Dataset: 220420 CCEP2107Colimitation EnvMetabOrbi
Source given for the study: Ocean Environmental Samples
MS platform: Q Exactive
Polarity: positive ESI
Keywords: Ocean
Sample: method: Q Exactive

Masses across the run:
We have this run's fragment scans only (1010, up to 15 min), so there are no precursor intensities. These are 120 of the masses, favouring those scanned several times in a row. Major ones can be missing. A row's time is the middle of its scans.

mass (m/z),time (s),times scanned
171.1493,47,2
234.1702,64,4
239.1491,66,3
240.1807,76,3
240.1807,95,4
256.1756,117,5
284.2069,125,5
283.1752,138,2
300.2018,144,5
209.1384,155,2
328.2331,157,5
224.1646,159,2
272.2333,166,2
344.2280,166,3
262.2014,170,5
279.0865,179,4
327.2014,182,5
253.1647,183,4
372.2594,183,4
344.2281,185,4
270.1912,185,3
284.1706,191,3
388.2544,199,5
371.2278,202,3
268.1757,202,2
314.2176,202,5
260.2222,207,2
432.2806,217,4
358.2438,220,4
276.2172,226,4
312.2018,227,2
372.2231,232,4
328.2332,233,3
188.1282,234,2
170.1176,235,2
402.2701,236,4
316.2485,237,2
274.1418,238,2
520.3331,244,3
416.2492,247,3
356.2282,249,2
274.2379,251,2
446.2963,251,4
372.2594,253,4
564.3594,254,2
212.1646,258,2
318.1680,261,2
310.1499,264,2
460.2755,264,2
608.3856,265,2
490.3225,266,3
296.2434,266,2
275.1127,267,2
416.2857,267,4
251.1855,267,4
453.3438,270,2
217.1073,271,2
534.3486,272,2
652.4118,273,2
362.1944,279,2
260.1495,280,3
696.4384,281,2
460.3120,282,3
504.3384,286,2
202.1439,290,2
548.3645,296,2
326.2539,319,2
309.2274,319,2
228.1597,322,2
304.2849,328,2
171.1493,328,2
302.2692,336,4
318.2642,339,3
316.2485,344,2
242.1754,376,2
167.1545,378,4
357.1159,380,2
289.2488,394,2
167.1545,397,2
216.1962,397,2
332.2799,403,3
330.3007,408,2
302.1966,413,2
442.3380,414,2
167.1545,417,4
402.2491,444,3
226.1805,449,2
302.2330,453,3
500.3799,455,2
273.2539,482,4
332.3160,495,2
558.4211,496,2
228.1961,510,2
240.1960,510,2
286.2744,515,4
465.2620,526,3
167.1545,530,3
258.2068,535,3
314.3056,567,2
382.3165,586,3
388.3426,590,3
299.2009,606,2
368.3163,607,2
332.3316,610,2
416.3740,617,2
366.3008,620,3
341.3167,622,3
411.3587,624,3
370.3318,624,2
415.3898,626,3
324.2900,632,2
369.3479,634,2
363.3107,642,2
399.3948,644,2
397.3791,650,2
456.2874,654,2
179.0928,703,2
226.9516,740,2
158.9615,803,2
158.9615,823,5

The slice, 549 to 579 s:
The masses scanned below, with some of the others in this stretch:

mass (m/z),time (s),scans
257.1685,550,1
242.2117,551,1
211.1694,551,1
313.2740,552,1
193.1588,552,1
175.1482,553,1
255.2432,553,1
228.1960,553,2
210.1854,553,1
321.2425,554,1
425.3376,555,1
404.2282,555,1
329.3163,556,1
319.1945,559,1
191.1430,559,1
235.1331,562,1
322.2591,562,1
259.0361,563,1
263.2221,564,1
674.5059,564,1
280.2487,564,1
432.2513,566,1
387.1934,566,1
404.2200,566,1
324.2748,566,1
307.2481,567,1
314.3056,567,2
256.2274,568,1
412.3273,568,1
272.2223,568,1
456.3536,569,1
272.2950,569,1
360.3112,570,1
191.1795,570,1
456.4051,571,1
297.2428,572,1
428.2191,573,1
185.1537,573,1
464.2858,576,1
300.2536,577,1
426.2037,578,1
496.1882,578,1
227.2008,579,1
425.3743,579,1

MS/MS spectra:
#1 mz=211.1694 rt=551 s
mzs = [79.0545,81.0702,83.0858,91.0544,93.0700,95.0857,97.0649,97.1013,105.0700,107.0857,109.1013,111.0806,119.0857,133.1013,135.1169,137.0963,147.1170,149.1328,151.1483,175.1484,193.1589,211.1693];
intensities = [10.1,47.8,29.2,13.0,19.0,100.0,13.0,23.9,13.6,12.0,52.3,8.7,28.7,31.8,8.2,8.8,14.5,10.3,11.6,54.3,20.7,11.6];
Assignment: Probably FA 13:1;O, C13H24O3, as [M+H-H2O]+. Confidence 0.73.

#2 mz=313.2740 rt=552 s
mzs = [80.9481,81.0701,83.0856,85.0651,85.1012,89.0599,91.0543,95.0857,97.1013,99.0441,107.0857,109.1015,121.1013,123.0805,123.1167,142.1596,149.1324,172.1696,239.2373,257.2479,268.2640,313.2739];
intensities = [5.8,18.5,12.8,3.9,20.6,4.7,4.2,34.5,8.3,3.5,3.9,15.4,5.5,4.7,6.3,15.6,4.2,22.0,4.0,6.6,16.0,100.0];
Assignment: A weak lead: MG 16:0, C19H38O4, [M+H-H2O]+. Confidence 0.63.

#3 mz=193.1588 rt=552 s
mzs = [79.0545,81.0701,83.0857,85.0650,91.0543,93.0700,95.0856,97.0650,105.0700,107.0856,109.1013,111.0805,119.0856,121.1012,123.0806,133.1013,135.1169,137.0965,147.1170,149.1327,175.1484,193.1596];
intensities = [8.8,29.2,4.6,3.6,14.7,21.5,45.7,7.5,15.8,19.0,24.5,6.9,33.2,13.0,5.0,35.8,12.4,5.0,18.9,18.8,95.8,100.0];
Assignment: Comes out with scan 1, and the two masses fit one molecule, C13H24O3, as [M+H-H2O]+ there and [M+H-2H2O]+ here. So this ion is probably C13H21O+.

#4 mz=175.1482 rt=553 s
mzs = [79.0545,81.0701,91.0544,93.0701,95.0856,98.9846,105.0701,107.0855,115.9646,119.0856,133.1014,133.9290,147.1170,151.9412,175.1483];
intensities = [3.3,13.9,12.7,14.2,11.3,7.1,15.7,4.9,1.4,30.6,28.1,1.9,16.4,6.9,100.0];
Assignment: Composition C13H19+; not identified further. May be an in-source fragment. Confidence 1.00.

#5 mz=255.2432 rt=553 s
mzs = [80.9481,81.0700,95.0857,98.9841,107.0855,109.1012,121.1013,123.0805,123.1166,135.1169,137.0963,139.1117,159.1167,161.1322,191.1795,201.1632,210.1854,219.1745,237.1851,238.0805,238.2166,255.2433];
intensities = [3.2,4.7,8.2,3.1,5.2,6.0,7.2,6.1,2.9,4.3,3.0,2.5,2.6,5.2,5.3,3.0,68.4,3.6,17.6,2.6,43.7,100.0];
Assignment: Tentative composition C15H31N2O+. This spectrum alone may not be enough to confirm it. Confidence 0.67.

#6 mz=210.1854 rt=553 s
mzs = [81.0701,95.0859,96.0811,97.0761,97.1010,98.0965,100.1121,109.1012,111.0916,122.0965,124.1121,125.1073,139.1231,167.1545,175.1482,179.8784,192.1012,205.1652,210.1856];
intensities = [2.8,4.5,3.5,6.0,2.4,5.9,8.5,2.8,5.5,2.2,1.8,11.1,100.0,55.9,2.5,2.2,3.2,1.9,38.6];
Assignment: Tentative composition C13H24NO+. Some main peaks are unassigned, so the spectrum may be mixed.

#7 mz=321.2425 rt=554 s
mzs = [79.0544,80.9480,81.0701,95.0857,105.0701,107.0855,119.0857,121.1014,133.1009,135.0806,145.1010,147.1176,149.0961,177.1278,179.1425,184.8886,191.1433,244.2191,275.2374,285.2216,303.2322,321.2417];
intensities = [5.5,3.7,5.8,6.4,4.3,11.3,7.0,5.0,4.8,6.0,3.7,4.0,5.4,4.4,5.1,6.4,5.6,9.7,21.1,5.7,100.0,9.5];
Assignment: Ion C20H33O3+, likely [M+H]+ of C20H32O3; structure open. Confidence 0.86.
Structure candidates for C20H32O3 [M+H]+, most likely first: 12,15-Epoxy-13,14-dimethyloctadeca-12,14,16-trienoic acid, CC=Cc1oc(CCCCCCCCCCC(=O)O)c(C)c1C, p=0.33; 6-Oxocativic acid, CC1=CC(=O)C2C(C)(C)CCCC2(C)C1CCC(C)CC(=O)O, p=0.06; other, p=0.61

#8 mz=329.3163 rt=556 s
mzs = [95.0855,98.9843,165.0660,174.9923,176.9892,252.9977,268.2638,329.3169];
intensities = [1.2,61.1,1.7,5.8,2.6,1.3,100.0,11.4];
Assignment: [M+H]+ of C19H40N2O2; a weak lead is N,N-dimethyl-3-(tetradecanoylamino)propan-1-amine oxide, CCCCCCCCCCCCCC(=O)NCCC[N+](C)(C)[O-] or something close to it. Confidence 0.57. Class: Fatty Acyls.

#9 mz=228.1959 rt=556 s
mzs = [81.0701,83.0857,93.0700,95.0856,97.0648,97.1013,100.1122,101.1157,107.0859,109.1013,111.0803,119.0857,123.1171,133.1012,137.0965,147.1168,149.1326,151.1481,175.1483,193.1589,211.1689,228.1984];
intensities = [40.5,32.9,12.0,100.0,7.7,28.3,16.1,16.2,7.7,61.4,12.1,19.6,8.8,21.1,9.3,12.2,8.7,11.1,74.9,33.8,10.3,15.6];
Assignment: Composition C13H26NO2+; not identified further. Confidence 1.00. Class: Fatty Acyls.

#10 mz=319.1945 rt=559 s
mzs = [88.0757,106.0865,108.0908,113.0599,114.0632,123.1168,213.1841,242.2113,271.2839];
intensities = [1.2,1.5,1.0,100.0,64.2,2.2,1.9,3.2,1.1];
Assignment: Ion C15H28NO6+, likely [M+NH4]+ of C15H24O6; structure open. The selected precursor is its M+1 isotope peak. Confidence 0.85.

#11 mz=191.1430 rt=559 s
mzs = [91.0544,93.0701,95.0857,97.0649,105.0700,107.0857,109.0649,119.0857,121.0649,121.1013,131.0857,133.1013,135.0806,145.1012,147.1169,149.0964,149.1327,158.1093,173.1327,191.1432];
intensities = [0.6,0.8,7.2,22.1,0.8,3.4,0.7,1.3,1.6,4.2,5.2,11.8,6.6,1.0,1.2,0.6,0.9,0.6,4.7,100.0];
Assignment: Ion C13H19O+, likely [M+H]+ of C13H18O; structure open. Confidence 0.89.
Structure candidates for C13H18O [M+H]+, most likely first: 4a,5,6-trimethyl-3,4,5,6-tetrahydronaphthalen-2-one, CC1C=CC2=CC(=O)CCC2(C)C1C, p=0.11; 4a,6,6-trimethyl-4,5-dihydro-3H-naphthalen-2-one, CC1(C)C=CC2=CC(=O)CCC2(C)C1, p=0.11; other, p=0.78

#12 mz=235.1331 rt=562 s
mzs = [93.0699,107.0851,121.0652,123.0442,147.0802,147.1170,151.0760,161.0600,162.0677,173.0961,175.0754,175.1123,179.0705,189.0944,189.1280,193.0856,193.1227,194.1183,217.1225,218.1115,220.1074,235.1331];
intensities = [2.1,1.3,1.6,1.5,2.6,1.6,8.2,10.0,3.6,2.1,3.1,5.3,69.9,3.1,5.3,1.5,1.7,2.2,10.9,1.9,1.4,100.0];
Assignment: Composition C14H19O3+; not identified further. Confidence 1.00.

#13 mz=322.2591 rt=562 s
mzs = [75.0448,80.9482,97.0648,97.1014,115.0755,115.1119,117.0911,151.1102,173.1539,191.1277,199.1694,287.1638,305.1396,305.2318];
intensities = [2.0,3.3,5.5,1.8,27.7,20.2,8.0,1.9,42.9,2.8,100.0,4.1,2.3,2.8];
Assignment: Ion C16H36NO5+, likely [M+NH4]+ of C16H32O5; structure open. Some main peaks are unassigned, so the spectrum may be mixed.

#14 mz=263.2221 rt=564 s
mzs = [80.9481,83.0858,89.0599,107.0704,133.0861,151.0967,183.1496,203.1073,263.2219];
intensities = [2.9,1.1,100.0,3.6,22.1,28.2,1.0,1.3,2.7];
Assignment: [M+H]+ of C14H30O4, probably 2-[2-(2-octoxyethoxy)ethoxy]ethanol, CCCCCCCCOCCOCCOCCO. Confidence 0.77. Class: Organooxygen compounds.
Structure candidates for C14H30O4 [M+H]+, most likely first: 2-[2-(2-octoxyethoxy)ethoxy]ethanol, CCCCCCCCOCCOCCOCCO, p=0.77; 2-[2-[2-(2-ethylhexoxy)ethoxy]ethoxy]ethanol, CCCCC(CC)COCCOCCOCCO, p=0.03; other, p=0.20

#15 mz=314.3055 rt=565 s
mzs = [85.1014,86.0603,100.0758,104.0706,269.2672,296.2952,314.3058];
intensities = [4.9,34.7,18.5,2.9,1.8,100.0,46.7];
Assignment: Ion C19H40NO2+, likely [M+H]+ of C19H39NO2; structure open. Confidence 0.88.

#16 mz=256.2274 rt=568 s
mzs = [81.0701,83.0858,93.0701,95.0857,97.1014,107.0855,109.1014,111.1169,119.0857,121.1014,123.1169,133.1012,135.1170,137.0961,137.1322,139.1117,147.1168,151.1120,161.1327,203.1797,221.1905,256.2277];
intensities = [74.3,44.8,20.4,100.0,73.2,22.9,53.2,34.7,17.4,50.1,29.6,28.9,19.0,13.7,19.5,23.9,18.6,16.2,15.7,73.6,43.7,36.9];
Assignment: Composition C15H30NO2+; not identified further. Confidence 0.99.

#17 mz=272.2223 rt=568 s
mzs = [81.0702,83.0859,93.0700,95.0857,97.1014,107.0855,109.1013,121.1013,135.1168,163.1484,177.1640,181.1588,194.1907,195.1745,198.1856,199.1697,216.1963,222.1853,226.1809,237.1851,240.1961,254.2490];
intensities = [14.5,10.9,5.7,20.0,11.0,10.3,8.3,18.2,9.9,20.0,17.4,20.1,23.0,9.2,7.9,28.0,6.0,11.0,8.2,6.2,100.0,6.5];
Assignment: Composition C15H30NO3+; not identified further. Confidence 1.00.

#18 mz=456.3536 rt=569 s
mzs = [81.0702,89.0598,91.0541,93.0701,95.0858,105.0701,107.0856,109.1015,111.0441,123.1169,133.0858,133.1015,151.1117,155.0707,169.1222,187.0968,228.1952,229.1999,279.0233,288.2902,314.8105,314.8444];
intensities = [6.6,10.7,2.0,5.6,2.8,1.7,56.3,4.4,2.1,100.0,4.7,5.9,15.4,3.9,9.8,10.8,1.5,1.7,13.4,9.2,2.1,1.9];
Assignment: Ion C22H50NO8+, likely [M+NH4]+ of C22H46O8; structure open. This scan alone may not settle the call. Confidence 0.79.
Structure candidates for C22H46O8 [M+NH4]+, most likely first: CCCCCCCCOCCOCCOCCOCCOCCOCCOCCO, p=0.36; CCCCC(CC)COCCOCCOCCOCCOCCOCCOCCO, p=0.05; other, p=0.59

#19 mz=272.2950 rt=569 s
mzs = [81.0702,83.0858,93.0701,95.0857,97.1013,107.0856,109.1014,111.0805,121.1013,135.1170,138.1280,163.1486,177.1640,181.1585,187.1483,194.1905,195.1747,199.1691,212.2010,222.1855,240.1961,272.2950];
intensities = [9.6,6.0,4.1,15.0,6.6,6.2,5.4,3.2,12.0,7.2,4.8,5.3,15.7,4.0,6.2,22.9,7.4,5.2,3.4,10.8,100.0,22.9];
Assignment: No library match. Formula: undetermined.

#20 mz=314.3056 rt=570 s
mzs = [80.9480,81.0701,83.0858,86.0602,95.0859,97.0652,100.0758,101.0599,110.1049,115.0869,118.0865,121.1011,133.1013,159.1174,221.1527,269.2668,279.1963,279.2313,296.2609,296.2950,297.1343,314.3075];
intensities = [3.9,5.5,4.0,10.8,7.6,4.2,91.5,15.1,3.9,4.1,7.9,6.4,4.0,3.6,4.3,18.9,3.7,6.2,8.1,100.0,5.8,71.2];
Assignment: A weak lead: SPB 19:1;O2, C19H39NO2, [M+H]+. Confidence 0.55.

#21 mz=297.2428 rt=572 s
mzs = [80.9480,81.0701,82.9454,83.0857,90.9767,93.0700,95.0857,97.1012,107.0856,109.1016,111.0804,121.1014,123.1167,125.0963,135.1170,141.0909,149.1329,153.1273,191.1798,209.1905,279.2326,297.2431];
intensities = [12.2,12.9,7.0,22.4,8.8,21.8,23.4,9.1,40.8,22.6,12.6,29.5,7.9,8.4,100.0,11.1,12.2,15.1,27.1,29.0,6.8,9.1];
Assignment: Composition C18H33O3+; not identified further. Confidence 1.00.

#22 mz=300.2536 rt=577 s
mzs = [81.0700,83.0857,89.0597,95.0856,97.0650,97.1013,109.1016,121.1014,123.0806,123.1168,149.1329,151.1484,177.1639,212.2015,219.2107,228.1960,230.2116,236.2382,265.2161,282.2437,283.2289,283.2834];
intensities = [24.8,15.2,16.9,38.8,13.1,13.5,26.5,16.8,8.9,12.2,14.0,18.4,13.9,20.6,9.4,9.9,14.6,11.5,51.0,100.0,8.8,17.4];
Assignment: Composition C17H34NO3+; not identified further. Confidence 0.99.

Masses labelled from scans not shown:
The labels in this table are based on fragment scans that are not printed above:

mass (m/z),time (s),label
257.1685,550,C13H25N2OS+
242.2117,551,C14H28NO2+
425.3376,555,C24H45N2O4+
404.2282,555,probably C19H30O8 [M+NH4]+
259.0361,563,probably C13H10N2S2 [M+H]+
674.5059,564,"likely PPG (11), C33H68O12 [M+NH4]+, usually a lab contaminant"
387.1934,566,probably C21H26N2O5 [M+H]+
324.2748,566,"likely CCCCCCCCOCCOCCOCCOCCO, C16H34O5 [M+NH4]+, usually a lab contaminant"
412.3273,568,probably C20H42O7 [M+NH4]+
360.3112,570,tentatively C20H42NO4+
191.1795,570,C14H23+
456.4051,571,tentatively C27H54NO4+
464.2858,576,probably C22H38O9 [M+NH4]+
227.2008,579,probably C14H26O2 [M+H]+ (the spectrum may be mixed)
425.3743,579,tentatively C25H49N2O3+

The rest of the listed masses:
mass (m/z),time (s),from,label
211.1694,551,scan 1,"likely FA 13:1;O, C13H24O3 [M+H-H2O]+"
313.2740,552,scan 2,"tentatively MG 16:0, C19H38O4 [M+H-H2O]+"
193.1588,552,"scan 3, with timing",probably [M+H-2H2O]+ of the molecule that gives 211.1694 (likely FA 13:1;O)
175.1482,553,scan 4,C13H19+
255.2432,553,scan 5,tentatively C15H31N2O+
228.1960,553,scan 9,C13H26NO2+
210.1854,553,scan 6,tentatively C13H24NO+ (the spectrum may be mixed)
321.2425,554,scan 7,probably C20H32O3 [M+H]+
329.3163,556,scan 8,"tentatively N,N-dimethyl-3-(tetradecanoylamino)propan-1-amine oxide or an isomer, C19H40N2O2 [M+H]+, usually a lab contaminant"
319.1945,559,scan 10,perhaps an isotope peak of C15H28NO6+
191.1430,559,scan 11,probably C13H18O [M+H]+
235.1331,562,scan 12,C14H19O3+
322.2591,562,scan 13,probably C16H32O5 [M+NH4]+ (the spectrum may be mixed)
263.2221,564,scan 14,"likely 2-[2-(2-octoxyethoxy)ethoxy]ethanol, C14H30O4 [M+H]+, usually a lab contaminant"
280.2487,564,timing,"probably [M+NH4]+ of the molecule that gives 263.2221 (likely 2-[2-(2-octoxyethoxy)ethoxy]ethanol), usually a lab contaminant"
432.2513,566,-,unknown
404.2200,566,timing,probably [M+NH4]+ of the molecule that gives 387.1934 (C21H26N2O5)
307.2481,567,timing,"probably [M+H]+ of the molecule that gives 324.2748 (likely CCCCCCCCOCCOCCOCCOCCO), usually a lab contaminant"
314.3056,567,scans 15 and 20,"tentatively SPB 19:1;O2, C19H39NO2 [M+H]+"
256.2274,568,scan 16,C15H30NO2+
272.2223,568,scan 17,C15H30NO3+
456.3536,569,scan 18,probably C22H46O8 [M+NH4]+
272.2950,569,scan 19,unknown
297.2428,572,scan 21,C18H33O3+
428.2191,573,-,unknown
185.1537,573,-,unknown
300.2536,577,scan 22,C17H34NO3+
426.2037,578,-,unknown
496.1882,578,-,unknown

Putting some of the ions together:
- At 551 s, 2 masses probably come from one molecule, likely FA 13:1;O (C13H24O3): 211.1694 [M+H-H2O]+ and 193.1588 [M+H-2H2O]+.
- At 564 s, 2 masses probably come from one molecule, likely 2-[2-(2-octoxyethoxy)ethoxy]ethanol (C14H30O4), usually a lab contaminant: 263.2221 [M+H]+ and 280.2487 [M+NH4]+.
- At 566 s, 2 masses probably come from one molecule, C21H26N2O5: 387.1934 [M+H]+ and 404.2200 [M+NH4]+.
- At 566 s, 2 masses probably come from one molecule, likely CCCCCCCCOCCOCCOCCOCCO (C16H34O5), usually a lab contaminant: 324.2748 [M+NH4]+ and 307.2481 [M+H]+.